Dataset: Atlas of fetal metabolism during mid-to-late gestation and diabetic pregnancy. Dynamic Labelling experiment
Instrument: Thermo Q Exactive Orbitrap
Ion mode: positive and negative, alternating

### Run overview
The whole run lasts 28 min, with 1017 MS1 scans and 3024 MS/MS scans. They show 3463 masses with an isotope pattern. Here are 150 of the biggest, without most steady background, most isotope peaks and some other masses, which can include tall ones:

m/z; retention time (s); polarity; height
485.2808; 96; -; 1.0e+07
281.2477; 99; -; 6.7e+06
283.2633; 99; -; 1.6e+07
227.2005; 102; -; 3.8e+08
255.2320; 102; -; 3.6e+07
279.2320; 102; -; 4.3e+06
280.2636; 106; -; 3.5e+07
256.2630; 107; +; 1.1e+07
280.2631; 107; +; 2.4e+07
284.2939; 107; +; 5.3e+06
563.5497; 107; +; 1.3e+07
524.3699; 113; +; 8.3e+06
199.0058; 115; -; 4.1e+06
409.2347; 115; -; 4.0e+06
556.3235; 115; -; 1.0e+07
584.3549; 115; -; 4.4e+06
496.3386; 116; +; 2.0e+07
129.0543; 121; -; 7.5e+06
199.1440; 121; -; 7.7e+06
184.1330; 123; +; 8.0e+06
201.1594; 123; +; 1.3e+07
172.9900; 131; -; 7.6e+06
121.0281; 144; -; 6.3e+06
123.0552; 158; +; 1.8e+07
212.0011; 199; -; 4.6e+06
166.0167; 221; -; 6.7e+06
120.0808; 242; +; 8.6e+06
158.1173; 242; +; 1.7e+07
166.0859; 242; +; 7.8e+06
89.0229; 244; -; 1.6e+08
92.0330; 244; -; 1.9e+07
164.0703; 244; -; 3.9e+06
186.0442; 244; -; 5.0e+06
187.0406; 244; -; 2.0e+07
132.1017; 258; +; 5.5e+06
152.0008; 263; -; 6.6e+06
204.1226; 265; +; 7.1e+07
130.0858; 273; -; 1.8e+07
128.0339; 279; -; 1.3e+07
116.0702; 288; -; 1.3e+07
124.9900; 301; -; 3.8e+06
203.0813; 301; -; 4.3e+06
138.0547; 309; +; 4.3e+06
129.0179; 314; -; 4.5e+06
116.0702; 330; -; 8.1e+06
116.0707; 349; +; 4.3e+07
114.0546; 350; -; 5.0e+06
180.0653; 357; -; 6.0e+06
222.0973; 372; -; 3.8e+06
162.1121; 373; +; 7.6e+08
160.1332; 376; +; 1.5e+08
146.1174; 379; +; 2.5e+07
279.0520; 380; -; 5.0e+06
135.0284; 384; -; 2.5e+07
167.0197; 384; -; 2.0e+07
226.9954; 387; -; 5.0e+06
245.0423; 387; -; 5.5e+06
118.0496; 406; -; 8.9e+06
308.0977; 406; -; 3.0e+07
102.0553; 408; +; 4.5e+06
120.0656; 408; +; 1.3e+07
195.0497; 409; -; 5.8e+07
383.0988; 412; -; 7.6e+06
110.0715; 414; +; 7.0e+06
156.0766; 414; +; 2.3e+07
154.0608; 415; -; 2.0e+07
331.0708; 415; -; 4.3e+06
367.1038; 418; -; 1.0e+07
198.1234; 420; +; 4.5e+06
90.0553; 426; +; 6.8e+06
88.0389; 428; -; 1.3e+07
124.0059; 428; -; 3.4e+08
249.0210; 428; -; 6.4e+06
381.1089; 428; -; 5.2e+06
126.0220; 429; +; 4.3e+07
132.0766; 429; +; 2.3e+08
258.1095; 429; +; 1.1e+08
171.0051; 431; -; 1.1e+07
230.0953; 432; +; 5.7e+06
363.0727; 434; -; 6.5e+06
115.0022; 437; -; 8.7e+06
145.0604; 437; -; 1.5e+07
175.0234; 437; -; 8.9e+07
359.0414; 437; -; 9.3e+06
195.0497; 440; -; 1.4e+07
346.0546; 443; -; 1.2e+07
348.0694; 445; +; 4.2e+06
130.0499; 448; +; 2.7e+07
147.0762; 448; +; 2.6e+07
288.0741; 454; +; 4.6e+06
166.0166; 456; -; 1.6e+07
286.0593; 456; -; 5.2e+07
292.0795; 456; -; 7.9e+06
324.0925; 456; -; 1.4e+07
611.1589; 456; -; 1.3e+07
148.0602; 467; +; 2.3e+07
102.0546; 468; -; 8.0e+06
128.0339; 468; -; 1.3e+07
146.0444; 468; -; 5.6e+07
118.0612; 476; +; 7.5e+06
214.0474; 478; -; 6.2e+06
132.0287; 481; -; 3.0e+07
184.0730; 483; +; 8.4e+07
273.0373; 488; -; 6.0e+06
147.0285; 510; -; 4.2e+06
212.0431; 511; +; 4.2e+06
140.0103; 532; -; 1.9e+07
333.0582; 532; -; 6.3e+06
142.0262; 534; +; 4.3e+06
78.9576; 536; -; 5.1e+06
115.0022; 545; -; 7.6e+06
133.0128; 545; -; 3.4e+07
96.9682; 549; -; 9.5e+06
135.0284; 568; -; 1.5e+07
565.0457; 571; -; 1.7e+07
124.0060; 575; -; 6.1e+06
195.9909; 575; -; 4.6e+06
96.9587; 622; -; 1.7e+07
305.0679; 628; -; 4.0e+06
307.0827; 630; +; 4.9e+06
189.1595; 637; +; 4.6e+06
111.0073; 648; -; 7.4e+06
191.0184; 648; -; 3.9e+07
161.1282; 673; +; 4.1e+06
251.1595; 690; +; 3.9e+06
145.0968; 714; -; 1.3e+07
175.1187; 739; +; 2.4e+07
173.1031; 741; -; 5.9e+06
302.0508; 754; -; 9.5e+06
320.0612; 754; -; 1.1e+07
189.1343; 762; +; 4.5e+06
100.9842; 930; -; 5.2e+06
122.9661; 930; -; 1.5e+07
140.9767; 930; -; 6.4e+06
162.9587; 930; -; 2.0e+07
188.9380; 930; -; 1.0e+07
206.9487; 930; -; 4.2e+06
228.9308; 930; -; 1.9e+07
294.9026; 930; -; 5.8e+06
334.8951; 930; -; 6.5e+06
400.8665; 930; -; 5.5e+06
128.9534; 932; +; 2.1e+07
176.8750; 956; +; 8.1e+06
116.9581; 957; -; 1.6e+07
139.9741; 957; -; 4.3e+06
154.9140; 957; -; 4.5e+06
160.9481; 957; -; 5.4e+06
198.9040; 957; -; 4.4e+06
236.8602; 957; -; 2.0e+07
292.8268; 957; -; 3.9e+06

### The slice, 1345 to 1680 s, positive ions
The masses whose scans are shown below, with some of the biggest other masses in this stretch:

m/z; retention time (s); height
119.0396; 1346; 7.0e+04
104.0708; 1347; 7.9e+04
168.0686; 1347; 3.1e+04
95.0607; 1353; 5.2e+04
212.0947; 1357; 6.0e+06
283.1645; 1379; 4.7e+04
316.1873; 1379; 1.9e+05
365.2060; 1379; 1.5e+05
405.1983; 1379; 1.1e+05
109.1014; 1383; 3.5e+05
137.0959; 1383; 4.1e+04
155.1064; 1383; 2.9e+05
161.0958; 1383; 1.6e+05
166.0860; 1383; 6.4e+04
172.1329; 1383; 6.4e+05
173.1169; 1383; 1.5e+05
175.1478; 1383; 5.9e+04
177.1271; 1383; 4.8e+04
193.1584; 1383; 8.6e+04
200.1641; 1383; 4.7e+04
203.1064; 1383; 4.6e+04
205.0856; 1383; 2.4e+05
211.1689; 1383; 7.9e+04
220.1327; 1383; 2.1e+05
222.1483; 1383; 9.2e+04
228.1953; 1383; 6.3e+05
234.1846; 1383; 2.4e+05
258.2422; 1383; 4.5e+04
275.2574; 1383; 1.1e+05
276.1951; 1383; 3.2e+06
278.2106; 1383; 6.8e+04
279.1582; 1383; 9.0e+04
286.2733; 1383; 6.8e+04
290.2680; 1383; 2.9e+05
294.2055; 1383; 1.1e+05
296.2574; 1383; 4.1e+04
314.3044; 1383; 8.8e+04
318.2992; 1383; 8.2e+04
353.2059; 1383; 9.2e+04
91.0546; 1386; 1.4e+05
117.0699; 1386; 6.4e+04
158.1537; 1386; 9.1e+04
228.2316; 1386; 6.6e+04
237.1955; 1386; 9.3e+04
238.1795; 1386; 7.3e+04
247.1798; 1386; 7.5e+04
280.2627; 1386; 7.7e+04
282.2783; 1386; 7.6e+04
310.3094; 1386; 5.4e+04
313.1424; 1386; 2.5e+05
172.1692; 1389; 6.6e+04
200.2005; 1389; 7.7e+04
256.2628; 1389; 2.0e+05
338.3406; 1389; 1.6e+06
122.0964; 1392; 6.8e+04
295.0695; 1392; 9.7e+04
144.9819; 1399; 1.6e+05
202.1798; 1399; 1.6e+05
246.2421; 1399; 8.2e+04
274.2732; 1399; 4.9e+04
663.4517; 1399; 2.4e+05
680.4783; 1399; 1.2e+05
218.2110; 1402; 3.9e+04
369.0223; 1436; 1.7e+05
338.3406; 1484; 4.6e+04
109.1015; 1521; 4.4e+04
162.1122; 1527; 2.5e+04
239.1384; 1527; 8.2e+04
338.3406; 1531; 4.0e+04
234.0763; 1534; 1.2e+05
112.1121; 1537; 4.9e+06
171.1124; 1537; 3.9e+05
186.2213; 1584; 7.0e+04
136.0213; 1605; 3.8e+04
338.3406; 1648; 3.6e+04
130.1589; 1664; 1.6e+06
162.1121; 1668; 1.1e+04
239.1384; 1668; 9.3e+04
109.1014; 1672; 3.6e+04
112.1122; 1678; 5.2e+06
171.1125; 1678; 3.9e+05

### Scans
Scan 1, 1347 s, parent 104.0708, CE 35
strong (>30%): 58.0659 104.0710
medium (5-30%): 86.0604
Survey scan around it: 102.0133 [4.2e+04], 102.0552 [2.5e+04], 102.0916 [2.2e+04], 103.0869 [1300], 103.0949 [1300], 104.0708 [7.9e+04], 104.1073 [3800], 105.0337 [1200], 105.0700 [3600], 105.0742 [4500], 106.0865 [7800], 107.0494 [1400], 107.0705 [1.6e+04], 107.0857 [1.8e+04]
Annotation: Tentatively 3-aminoisobutanoic acid, CC(CN)C(=O)O or a related isomer (C4H9NO2, [M+H]+).
Assigned peaks: 58.0659 C3H8N+ loss of CH2O2 | 86.0604 C4H8NO+ loss of H2O | 104.0710 C4H10NO2+ precursor
Candidates for C4H9NO2 [M+H]+, with the chance of each: 3-aminoisobutanoic acid, CC(CN)C(=O)O 0.50 | other 0.50

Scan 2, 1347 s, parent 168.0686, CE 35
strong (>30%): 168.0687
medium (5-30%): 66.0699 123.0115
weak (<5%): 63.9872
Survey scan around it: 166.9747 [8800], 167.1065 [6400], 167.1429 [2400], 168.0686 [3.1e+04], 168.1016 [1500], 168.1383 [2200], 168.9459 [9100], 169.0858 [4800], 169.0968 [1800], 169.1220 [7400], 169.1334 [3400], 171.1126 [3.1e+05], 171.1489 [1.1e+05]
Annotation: Best ion formula, uncertain: C5H14NO3S+. Possibly formed in the source.

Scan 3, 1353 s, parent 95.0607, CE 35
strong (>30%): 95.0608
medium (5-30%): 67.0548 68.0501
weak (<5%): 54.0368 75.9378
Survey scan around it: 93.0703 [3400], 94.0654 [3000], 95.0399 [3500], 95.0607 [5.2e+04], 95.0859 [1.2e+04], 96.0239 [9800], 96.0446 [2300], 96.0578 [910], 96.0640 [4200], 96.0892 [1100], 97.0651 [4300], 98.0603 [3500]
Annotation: Likely formula C5H6N2 ([M+H]+, ion C5H7N2+).

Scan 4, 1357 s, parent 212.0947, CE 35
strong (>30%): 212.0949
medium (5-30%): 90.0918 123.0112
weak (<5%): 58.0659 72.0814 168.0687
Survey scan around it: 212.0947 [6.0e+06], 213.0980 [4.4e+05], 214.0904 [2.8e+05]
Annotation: Composition C7H18NO4S+; not identified further.
Assigned peaks: 58.0659 C3H8N+ | 72.0814 C4H10N+ | 90.0918 C4H12NO+ | 123.0112 C3H7O3S+ loss of C4H11NO | 168.0687 C5H14NO3S+ loss of C2H4O | 212.0949 C7H18NO4S+ precursor

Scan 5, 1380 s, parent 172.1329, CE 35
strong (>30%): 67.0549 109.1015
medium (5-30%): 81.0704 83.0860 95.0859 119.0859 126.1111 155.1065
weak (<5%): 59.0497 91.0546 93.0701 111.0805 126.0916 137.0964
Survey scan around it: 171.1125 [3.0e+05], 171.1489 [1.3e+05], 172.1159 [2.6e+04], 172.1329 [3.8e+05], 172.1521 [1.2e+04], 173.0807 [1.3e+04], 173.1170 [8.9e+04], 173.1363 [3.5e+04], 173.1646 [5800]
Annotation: Composition C9H18NO2+; not identified further.
Assigned peaks: 67.0549 C5H7+ | 81.0704 C6H9+ loss of C3H9NO2 | 83.0860 C6H11+ loss of C3H7NO2 | 95.0859 C7H11+ loss of C2H7NO2 | 109.1015 C8H13+ loss of CH5NO2 | 119.0859 C9H11+ loss of 2 H2O + NH3 | 137.0964 C9H13O+ loss of H2O + NH3 | 155.1065 C9H15O2+ loss of NH3

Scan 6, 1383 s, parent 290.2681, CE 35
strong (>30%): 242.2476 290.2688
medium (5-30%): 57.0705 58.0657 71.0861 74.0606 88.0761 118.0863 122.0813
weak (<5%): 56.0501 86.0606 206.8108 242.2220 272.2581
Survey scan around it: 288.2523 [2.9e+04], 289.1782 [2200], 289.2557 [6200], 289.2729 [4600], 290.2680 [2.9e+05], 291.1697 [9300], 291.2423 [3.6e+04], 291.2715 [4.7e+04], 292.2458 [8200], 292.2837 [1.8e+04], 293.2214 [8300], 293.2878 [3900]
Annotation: Likely formula C16H35NO3 ([M+H]+, ion C16H36NO3+).
Assigned peaks: 56.0501 C3H6N+ | 57.0705 C4H9+ | 58.0657 C3H8N+ | 71.0861 C5H11+ | 74.0606 C3H8NO+ | 88.0761 C4H10NO+ | 118.0863 C5H12NO2+ | 122.0813 C4H12NO3+ | 242.2476 C15H32NO+ loss of CH4O2 | 272.2581 C16H34NO2+ loss of H2O | 290.2688 C16H36NO3+ precursor
Candidates for C16H35NO3 [M+H]+, with the chance of each: N,N-bis(2-hydroxyethyl)dodecan-1-amine oxide, CCCCCCCCCCCC[N+]([O-])(CCO)CCO 0.49 | other 0.51

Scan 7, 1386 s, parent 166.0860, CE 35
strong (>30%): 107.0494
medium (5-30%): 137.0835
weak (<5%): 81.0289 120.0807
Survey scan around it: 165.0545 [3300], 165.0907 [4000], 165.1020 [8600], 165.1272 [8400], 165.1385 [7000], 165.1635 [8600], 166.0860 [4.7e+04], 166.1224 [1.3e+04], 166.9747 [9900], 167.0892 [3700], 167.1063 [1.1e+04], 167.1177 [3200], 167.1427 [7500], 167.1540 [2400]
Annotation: Composition C9H12NO2+; not identified further.
Assigned peaks: 107.0494 C7H7O+ loss of C2H5NO | 120.0807 C8H10N+ loss of CH2O2

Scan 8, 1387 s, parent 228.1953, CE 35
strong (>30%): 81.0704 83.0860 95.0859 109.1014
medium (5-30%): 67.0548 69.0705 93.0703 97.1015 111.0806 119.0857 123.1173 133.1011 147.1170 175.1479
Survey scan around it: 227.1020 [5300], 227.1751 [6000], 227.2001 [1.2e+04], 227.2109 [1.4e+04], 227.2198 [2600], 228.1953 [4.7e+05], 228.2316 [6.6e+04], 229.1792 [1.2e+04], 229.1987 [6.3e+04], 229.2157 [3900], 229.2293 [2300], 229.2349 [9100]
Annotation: Composition C13H26NO2+; not identified further.
Assigned peaks: 67.0548 C5H7+ | 69.0705 C5H9+ | 81.0704 C6H9+ | 83.0860 C6H11+ | 93.0703 C7H9+ | 95.0859 C7H11+ | 97.1015 C7H13+ | 109.1014 C8H13+ | 111.0806 C7H11O+ | 119.0857 C9H11+ | 123.1173 C9H15+ | 133.1011 C10H13+ | 147.1170 C11H15+ | 175.1479 C13H19+ loss of 2 H2O + NH3

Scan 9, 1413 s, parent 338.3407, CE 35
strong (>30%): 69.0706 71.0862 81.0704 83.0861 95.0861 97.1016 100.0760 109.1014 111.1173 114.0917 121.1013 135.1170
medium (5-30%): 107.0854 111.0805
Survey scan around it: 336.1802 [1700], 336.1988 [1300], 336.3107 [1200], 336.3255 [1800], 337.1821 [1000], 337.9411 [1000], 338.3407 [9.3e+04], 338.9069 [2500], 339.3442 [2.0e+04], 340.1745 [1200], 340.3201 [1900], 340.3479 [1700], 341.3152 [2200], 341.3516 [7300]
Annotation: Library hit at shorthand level: FA 22:1 amide | C22H43NO | [M+H]+. Double-bond position and branching are not determined.
Assigned peaks: 69.0706 C5H9+ | 71.0862 C5H11+ | 81.0704 C6H9+ | 83.0861 C6H11+ | 95.0861 C7H11+ | 97.1016 C7H13+ | 100.0760 C5H10NO+ | 107.0854 C8H11+ | 109.1014 C8H13+ | 111.0805 C7H11O+ | 111.1173 C8H15+ | 114.0917 C6H12NO+ | 121.1013 C9H13+ | 135.1170 C10H15+

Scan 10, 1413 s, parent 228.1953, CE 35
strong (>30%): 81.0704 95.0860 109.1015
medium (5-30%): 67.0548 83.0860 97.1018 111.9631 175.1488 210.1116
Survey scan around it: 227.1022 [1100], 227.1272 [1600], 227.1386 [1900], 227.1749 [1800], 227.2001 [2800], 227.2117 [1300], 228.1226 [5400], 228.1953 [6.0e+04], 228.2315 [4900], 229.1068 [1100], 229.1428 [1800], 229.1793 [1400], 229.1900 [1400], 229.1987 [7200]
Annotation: Composition C13H26NO2+; not identified further.
Assigned peaks: 67.0548 C5H7+ | 81.0704 C6H9+ | 83.0860 C6H11+ | 95.0860 C7H11+ | 97.1018 C7H13+ | 109.1015 C8H13+ | 175.1488 C13H19+ loss of 2 H2O + NH3

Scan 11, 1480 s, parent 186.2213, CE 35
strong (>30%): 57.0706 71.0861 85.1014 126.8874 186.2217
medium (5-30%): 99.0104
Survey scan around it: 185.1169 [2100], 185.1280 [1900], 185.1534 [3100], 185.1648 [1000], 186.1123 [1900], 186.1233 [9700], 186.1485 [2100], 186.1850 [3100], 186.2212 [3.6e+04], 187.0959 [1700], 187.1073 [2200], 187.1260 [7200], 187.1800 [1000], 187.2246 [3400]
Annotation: Composition C12H28N+; not identified further.
Assigned peaks: 57.0706 C4H9+ | 71.0861 C5H11+ | 85.1014 C6H13+ | 186.2217 C12H28N+ precursor

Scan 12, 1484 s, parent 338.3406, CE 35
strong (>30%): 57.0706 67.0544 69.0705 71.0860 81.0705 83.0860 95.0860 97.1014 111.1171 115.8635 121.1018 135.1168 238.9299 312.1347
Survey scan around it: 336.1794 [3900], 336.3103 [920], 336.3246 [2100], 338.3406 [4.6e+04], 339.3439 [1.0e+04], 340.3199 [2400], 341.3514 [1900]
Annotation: Composition C22H44NO+; not identified further.
Assigned peaks: 57.0706 C4H9+ | 67.0544 C5H7+ | 69.0705 C5H9+ | 71.0860 C5H11+ | 81.0705 C6H9+ | 83.0860 C6H11+ | 95.0860 C7H11+ | 97.1014 C7H13+ | 111.1171 C8H15+ | 121.1018 C9H13+ | 135.1168 C10H15+

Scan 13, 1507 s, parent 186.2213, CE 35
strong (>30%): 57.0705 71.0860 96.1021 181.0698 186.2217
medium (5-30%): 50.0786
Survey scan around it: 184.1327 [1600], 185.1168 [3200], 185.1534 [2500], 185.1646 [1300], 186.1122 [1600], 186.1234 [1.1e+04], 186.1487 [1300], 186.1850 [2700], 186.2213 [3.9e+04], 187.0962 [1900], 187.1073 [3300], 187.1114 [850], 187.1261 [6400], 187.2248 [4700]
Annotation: Composition C12H28N+; not identified further. Class: Organonitrogen compounds.
Assigned peaks: 57.0705 C4H9+ | 71.0860 C5H11+ | 186.2217 C12H28N+ precursor

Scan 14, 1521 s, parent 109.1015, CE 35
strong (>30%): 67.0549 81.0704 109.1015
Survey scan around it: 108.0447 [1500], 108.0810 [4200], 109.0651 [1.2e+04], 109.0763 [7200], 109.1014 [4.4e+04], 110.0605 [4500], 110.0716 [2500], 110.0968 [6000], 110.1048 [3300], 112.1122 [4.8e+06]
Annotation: Composition C8H13+; not identified further.
Assigned peaks: 67.0549 C5H7+ loss of C3H6 | 81.0704 C6H9+ loss of C2H4 | 109.1015 C8H13+ precursor

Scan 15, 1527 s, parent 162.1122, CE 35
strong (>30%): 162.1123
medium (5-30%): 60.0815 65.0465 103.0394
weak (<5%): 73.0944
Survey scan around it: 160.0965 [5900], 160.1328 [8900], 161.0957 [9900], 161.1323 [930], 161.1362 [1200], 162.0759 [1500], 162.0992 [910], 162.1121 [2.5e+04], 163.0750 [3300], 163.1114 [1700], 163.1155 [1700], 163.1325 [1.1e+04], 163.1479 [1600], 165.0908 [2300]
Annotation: Composition C7H16NO3+; not identified further.
Assigned peaks: 60.0815 C3H10N+ | 103.0394 C4H7O3+ loss of C3H9N | 162.1123 C7H16NO3+ precursor

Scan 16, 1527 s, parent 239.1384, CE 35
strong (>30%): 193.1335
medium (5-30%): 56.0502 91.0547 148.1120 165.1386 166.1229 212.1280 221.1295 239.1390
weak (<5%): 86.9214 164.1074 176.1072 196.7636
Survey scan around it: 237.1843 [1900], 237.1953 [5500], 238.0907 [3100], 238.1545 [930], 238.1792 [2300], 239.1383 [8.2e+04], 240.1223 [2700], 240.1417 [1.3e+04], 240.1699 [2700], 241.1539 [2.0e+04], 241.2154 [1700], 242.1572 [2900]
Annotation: Composition C12H19N2O3+; not identified further. Class: Carboxylic acids and derivatives.
Assigned peaks: 56.0502 C3H6N+ | 91.0547 C7H7+ | 148.1120 C10H14N+ loss of C2H5NO3 | 164.1074 C10H14NO+ loss of C2H5NO2 | 165.1386 C10H17N2+ loss of C2H2O3 | 166.1229 C10H16NO+ loss of C2H3NO2 | 176.1072 C11H14NO+ loss of CH5NO2 | 193.1335 C11H17N2O+ loss of CH2O2 | 212.1280 C11H18NO3+ loss of HCN | 221.1295 C12H17N2O2+ loss of H2O | 239.1390 C12H19N2O3+ precursor
Candidates for C12H18N2O3 [M+H]+, with the chance of each: O=C(O)C1C2CNCC(C2)C2CCCC(=O)N21 0.04 | 2-amino-6-(2-formyl-5-methylpyrrol-1-yl)hexanoic acid, Cc1ccc(C=O)n1CCCCC(N)C(=O)O (in silico) 0.04 | O=C(O)C1CC2(CN1)CC1(CCCC1)NC2=O 0.03 | other 0.89

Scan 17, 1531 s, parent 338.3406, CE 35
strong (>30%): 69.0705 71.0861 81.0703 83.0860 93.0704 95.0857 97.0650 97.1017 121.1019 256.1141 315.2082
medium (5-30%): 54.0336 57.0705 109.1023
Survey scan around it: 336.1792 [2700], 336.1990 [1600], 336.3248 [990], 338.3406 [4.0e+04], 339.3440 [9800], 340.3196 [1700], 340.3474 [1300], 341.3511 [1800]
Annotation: [M+H]+ of C22H43NO. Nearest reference: FA 22:1 amide; the fit is partial.
Assigned peaks: 57.0705 C4H9+ | 69.0705 C5H9+ | 71.0861 C5H11+ | 81.0703 C6H9+ | 83.0860 C6H11+ | 93.0704 C7H9+ | 95.0857 C7H11+ | 97.0650 C6H9O+ | 97.1017 C7H13+ | 121.1019 C9H13+

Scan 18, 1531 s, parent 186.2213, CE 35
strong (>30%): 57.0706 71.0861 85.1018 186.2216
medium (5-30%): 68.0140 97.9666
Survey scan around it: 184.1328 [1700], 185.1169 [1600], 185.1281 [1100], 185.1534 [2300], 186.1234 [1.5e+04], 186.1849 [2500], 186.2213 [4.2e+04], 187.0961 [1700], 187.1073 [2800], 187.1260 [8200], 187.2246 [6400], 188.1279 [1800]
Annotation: Composition C12H28N+; not identified further.
Assigned peaks: 57.0706 C4H9+ | 71.0861 C5H11+ | 85.1018 C6H13+ | 186.2216 C12H28N+ precursor

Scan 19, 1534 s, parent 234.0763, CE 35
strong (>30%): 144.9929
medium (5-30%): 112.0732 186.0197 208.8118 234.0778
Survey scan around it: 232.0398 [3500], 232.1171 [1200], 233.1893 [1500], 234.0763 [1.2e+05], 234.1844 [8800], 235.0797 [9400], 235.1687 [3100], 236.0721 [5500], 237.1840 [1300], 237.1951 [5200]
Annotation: Composition C7H17NNaO4S+; not identified further.
Assigned peaks: 112.0732 C4H11NNaO+ | 144.9929 C3H6NaO3S+ loss of C4H11NO | 234.0778 C7H17NNaO4S+ precursor

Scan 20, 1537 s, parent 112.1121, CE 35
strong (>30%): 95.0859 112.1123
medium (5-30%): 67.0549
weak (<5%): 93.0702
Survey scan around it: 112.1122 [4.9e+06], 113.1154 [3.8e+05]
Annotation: Composition C7H14N+; not identified further.
Assigned peaks: 67.0549 C5H7+ loss of C2H7N | 95.0859 C7H11+ loss of NH3 | 112.1123 C7H14N+ precursor

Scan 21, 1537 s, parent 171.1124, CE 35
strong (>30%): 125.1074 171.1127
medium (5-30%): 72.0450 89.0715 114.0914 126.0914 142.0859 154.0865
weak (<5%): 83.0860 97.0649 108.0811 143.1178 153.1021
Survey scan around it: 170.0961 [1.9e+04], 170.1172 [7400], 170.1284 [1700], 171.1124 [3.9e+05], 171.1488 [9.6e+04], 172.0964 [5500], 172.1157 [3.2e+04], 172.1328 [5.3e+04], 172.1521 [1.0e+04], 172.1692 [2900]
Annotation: Composition C8H15N2O2+; not identified further.
Assigned peaks: 72.0450 C3H6NO+ loss of C5H9NO | 83.0860 C6H11+ loss of C2H4N2O2 | 89.0715 C3H9N2O+ loss of C5H6O | 97.0649 C6H9O+ loss of C2H6N2O | 108.0811 C7H10N+ loss of CH5NO2 | 114.0914 C6H12NO+ loss of C2H3NO | 125.1074 C7H13N2+ loss of CH2O2 | 126.0914 C7H12NO+ loss of CH3NO | 142.0859 C7H12NO2+ loss of CH3N | 153.1021 C8H13N2O+ loss of H2O | 154.0865 C8H12NO2+ loss of NH3 | 171.1127 C8H15N2O2+ precursor

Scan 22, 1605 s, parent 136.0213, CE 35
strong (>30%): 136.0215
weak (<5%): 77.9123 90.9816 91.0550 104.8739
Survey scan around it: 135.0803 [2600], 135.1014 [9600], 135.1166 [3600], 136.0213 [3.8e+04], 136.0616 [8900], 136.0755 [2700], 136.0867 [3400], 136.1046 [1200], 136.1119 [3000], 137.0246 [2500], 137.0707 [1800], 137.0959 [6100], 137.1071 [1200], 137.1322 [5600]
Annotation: Best ion formula, uncertain: C7H6NS+.

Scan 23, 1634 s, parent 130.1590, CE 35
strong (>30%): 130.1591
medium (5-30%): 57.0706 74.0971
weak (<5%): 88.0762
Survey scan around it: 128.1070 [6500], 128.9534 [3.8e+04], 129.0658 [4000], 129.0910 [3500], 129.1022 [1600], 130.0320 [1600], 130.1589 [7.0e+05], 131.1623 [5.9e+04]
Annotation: Composition C8H20N+; not identified further. Class: Organonitrogen compounds.
Assigned peaks: 57.0706 C4H9+ loss of C4H11N | 74.0971 C4H12N+ loss of C4H8 | 130.1591 C8H20N+ precursor

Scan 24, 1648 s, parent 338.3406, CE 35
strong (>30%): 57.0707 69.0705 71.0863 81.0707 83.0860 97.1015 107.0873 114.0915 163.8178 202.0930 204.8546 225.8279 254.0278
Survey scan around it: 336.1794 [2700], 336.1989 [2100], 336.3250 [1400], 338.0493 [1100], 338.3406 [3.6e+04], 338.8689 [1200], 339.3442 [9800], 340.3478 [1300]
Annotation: Composition C22H44NO+; not identified further.
Assigned peaks: 57.0707 C4H9+ | 69.0705 C5H9+ | 71.0863 C5H11+ | 81.0707 C6H9+ | 83.0860 C6H11+ | 97.1015 C7H13+ | 114.0915 C6H12NO+

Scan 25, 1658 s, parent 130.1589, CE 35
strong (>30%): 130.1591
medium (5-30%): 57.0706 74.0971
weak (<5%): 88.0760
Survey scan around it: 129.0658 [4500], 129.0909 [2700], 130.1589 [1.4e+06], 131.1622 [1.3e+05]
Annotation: Composition C8H20N+; not identified further.
Assigned peaks: 57.0706 C4H9+ loss of C4H11N | 74.0971 C4H12N+ loss of C4H8 | 130.1591 C8H20N+ precursor

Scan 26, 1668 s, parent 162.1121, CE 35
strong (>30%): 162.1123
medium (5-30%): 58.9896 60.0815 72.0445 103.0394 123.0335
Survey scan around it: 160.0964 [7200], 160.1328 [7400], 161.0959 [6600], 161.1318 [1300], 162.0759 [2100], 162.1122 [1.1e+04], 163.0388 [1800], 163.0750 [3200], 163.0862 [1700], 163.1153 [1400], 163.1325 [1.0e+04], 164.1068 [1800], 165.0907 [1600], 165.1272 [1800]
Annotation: Composition C7H16NO3+; not identified further.
Assigned peaks: 60.0815 C3H10N+ | 72.0445 C3H6NO+ loss of C4H10O2 | 103.0394 C4H7O3+ loss of C3H9N | 162.1123 C7H16NO3+ precursor

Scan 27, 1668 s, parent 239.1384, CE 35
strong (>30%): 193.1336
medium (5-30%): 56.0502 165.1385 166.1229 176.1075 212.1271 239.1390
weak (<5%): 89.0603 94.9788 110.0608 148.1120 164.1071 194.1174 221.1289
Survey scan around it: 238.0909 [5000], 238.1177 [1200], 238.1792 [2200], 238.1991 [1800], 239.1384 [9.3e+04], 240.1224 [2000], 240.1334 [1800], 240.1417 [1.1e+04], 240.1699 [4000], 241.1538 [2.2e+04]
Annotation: Composition C12H19N2O3+; not identified further.
Assigned peaks: 56.0502 C3H6N+ | 148.1120 C10H14N+ loss of C2H5NO3 | 165.1385 C10H17N2+ loss of C2H2O3 | 166.1229 C10H16NO+ loss of C2H3NO2 | 176.1075 C11H14NO+ loss of CH5NO2 | 193.1336 C11H17N2O+ loss of CH2O2 | 212.1271 C11H18NO3+ loss of HCN | 239.1390 C12H19N2O3+ precursor
Candidates for C12H18N2O3 [M+H]+, with the chance of each: O=C(O)C1C2CNCC(C2)C2CCCC(=O)N21 0.04 | 2-amino-6-(2-formyl-5-methylpyrrol-1-yl)hexanoic acid, Cc1ccc(C=O)n1CCCCC(N)C(=O)O (in silico) 0.04 | O=C(O)C1CC2(CN1)CC1(CCCC1)NC2=O 0.03 | other 0.89

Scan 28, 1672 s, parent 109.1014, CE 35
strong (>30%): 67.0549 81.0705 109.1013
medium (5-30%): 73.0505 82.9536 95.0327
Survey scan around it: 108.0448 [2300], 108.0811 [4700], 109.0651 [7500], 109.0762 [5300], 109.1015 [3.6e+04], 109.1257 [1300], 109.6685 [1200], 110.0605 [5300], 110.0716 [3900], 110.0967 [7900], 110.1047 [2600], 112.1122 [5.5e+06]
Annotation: Best ion formula, uncertain: C8H13+.
Assigned peaks: 67.0549 C5H7+ loss of C3H6 | 81.0705 C6H9+ loss of C2H4 | 109.1013 C8H13+ precursor

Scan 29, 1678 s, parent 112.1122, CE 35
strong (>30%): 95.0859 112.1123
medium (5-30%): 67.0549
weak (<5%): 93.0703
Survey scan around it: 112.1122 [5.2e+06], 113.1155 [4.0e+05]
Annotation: Composition C7H14N+; not identified further.
Assigned peaks: 67.0549 C5H7+ loss of C2H7N | 95.0859 C7H11+ loss of NH3 | 112.1123 C7H14N+ precursor

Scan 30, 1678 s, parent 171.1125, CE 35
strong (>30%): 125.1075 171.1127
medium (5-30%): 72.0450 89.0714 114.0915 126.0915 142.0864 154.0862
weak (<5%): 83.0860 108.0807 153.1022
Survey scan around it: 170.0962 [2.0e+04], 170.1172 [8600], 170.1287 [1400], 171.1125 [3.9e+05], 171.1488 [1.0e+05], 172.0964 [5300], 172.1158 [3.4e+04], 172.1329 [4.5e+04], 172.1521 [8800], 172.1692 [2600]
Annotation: Composition C8H15N2O2+; not identified further.
Assigned peaks: 72.0450 C3H6NO+ loss of C5H9NO | 83.0860 C6H11+ loss of C2H4N2O2 | 89.0714 C3H9N2O+ loss of C5H6O | 108.0807 C7H10N+ loss of CH5NO2 | 114.0915 C6H12NO+ loss of C2H3NO | 125.1075 C7H13N2+ loss of CH2O2 | 126.0915 C7H12NO+ loss of CH3NO | 142.0864 C7H12NO2+ loss of CH3N | 153.1022 C8H13N2O+ loss of H2O | 154.0862 C8H12NO2+ loss of NH3 | 171.1127 C8H15N2O2+ precursor

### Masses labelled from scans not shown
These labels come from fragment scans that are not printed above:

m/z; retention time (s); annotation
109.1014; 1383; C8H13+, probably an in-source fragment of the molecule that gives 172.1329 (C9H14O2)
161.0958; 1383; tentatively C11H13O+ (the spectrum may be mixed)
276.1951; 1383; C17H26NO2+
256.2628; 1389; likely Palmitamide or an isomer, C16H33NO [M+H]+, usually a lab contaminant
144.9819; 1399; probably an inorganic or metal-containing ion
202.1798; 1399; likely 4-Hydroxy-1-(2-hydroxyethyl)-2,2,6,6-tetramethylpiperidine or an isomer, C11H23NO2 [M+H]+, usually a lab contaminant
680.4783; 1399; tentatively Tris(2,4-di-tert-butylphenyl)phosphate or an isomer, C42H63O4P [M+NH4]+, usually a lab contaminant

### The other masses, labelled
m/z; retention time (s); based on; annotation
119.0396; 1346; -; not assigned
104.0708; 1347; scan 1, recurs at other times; tentatively 3-aminoisobutanoic acid or an isomer, C4H9NO2 [M+H]+ (perhaps background, or a peak's tail)
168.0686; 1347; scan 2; tentatively C5H14NO3S+
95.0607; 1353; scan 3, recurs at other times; probably C5H6N2 [M+H]+ (perhaps background, or a peak's tail)
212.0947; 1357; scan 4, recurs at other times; C7H18NO4S+ (perhaps background, or a peak's tail)
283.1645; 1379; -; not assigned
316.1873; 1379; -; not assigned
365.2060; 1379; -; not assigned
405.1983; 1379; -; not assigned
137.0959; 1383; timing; probably [M+H-H2O]+ of the molecule that gives 172.1329 (C9H14O2)
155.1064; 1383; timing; probably [M+H]+ of the molecule that gives 172.1329 (C9H14O2)
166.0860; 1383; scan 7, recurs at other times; C9H12NO2+ (perhaps background, or a peak's tail)
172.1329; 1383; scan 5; C9H18NO2+, which with 155.1064, 137.0959 and 109.1014 fits [M+NH4]+ of C9H14O2
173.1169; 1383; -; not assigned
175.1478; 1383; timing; probably [M+H-2H2O]+ of the molecule that gives 228.1953 (C13H22O2)
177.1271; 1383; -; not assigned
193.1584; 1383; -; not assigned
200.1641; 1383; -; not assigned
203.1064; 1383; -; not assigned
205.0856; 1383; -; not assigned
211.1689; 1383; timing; probably [M+H]+ of the molecule that gives 228.1953 (C13H22O2)
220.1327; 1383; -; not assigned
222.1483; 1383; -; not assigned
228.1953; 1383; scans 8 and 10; C13H26NO2+, which with 211.1689 and 175.1478 fits [M+NH4]+ of C13H22O2
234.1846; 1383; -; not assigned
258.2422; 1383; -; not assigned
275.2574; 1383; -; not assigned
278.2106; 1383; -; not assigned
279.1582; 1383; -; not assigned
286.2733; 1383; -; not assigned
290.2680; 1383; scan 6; probably C16H35NO3 [M+H]+
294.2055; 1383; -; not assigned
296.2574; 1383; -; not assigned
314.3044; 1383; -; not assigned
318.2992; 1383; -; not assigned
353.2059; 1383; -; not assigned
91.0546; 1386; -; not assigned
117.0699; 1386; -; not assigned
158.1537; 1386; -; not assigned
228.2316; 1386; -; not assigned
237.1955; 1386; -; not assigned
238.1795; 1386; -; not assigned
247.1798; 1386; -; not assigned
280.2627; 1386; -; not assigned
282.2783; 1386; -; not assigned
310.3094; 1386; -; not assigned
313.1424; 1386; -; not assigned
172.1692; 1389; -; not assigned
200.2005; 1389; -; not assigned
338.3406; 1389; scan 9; putatively FA 22:1 amide, C22H43NO [M+H]+, usually a lab contaminant
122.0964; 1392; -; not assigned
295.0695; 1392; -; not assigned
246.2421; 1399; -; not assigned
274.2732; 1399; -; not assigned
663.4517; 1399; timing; probably [M+H]+ of the molecule that gives 680.4783 (tentatively Tris(2,4-di-tert-butylphenyl)phosphate or an isomer), usually a lab contaminant
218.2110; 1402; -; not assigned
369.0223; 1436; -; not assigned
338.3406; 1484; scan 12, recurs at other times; C22H44NO+ (perhaps background, or a peak's tail)
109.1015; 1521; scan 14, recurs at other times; C8H13+ (perhaps background, or a peak's tail)
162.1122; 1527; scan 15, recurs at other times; C7H16NO3+ (perhaps background, or a peak's tail)
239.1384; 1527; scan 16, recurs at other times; C12H19N2O3+ (perhaps background, or a peak's tail)
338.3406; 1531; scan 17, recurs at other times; tentatively FA 22:1 amide or an isomer, C22H43NO [M+H]+, usually a lab contaminant (perhaps background, or a peak's tail)
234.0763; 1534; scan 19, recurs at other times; C7H17NNaO4S+ (perhaps background, or a peak's tail)
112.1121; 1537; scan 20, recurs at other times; C7H14N+ (perhaps background, or a peak's tail)
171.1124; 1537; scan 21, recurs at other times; C8H15N2O2+ (perhaps background, or a peak's tail)
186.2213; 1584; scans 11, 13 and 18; C12H28N+
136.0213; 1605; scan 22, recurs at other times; tentatively C7H6NS+ (perhaps background, or a peak's tail)
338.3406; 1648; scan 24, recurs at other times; C22H44NO+ (perhaps background, or a peak's tail)
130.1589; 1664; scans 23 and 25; C8H20N+
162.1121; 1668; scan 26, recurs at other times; C7H16NO3+ (perhaps background, or a peak's tail)
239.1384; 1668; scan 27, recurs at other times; C12H19N2O3+ (perhaps background, or a peak's tail)
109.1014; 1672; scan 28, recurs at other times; tentatively C8H13+ (perhaps background, or a peak's tail)
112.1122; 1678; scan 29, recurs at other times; C7H14N+ (perhaps background, or a peak's tail)
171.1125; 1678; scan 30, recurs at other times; C8H15N2O2+ (perhaps background, or a peak's tail)

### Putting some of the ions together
- At 1383 s, 4 masses probably come from one molecule, C9H14O2: 172.1329 [M+NH4]+, 155.1064 [M+H]+, 137.0959 [M+H-H2O]+ and 109.1014 fragment.
- At 1383 s, 3 masses probably come from one molecule, C13H22O2: 228.1953 [M+NH4]+, 211.1689 [M+H]+ and 175.1478 [M+H-2H2O]+.
- At 1399 s, 2 masses probably come from one molecule, tentatively Tris(2,4-di-tert-butylphenyl)phosphate or an isomer (C42H63O4P), usually a lab contaminant: 680.4783 [M+NH4]+ and 663.4517 [M+H]+.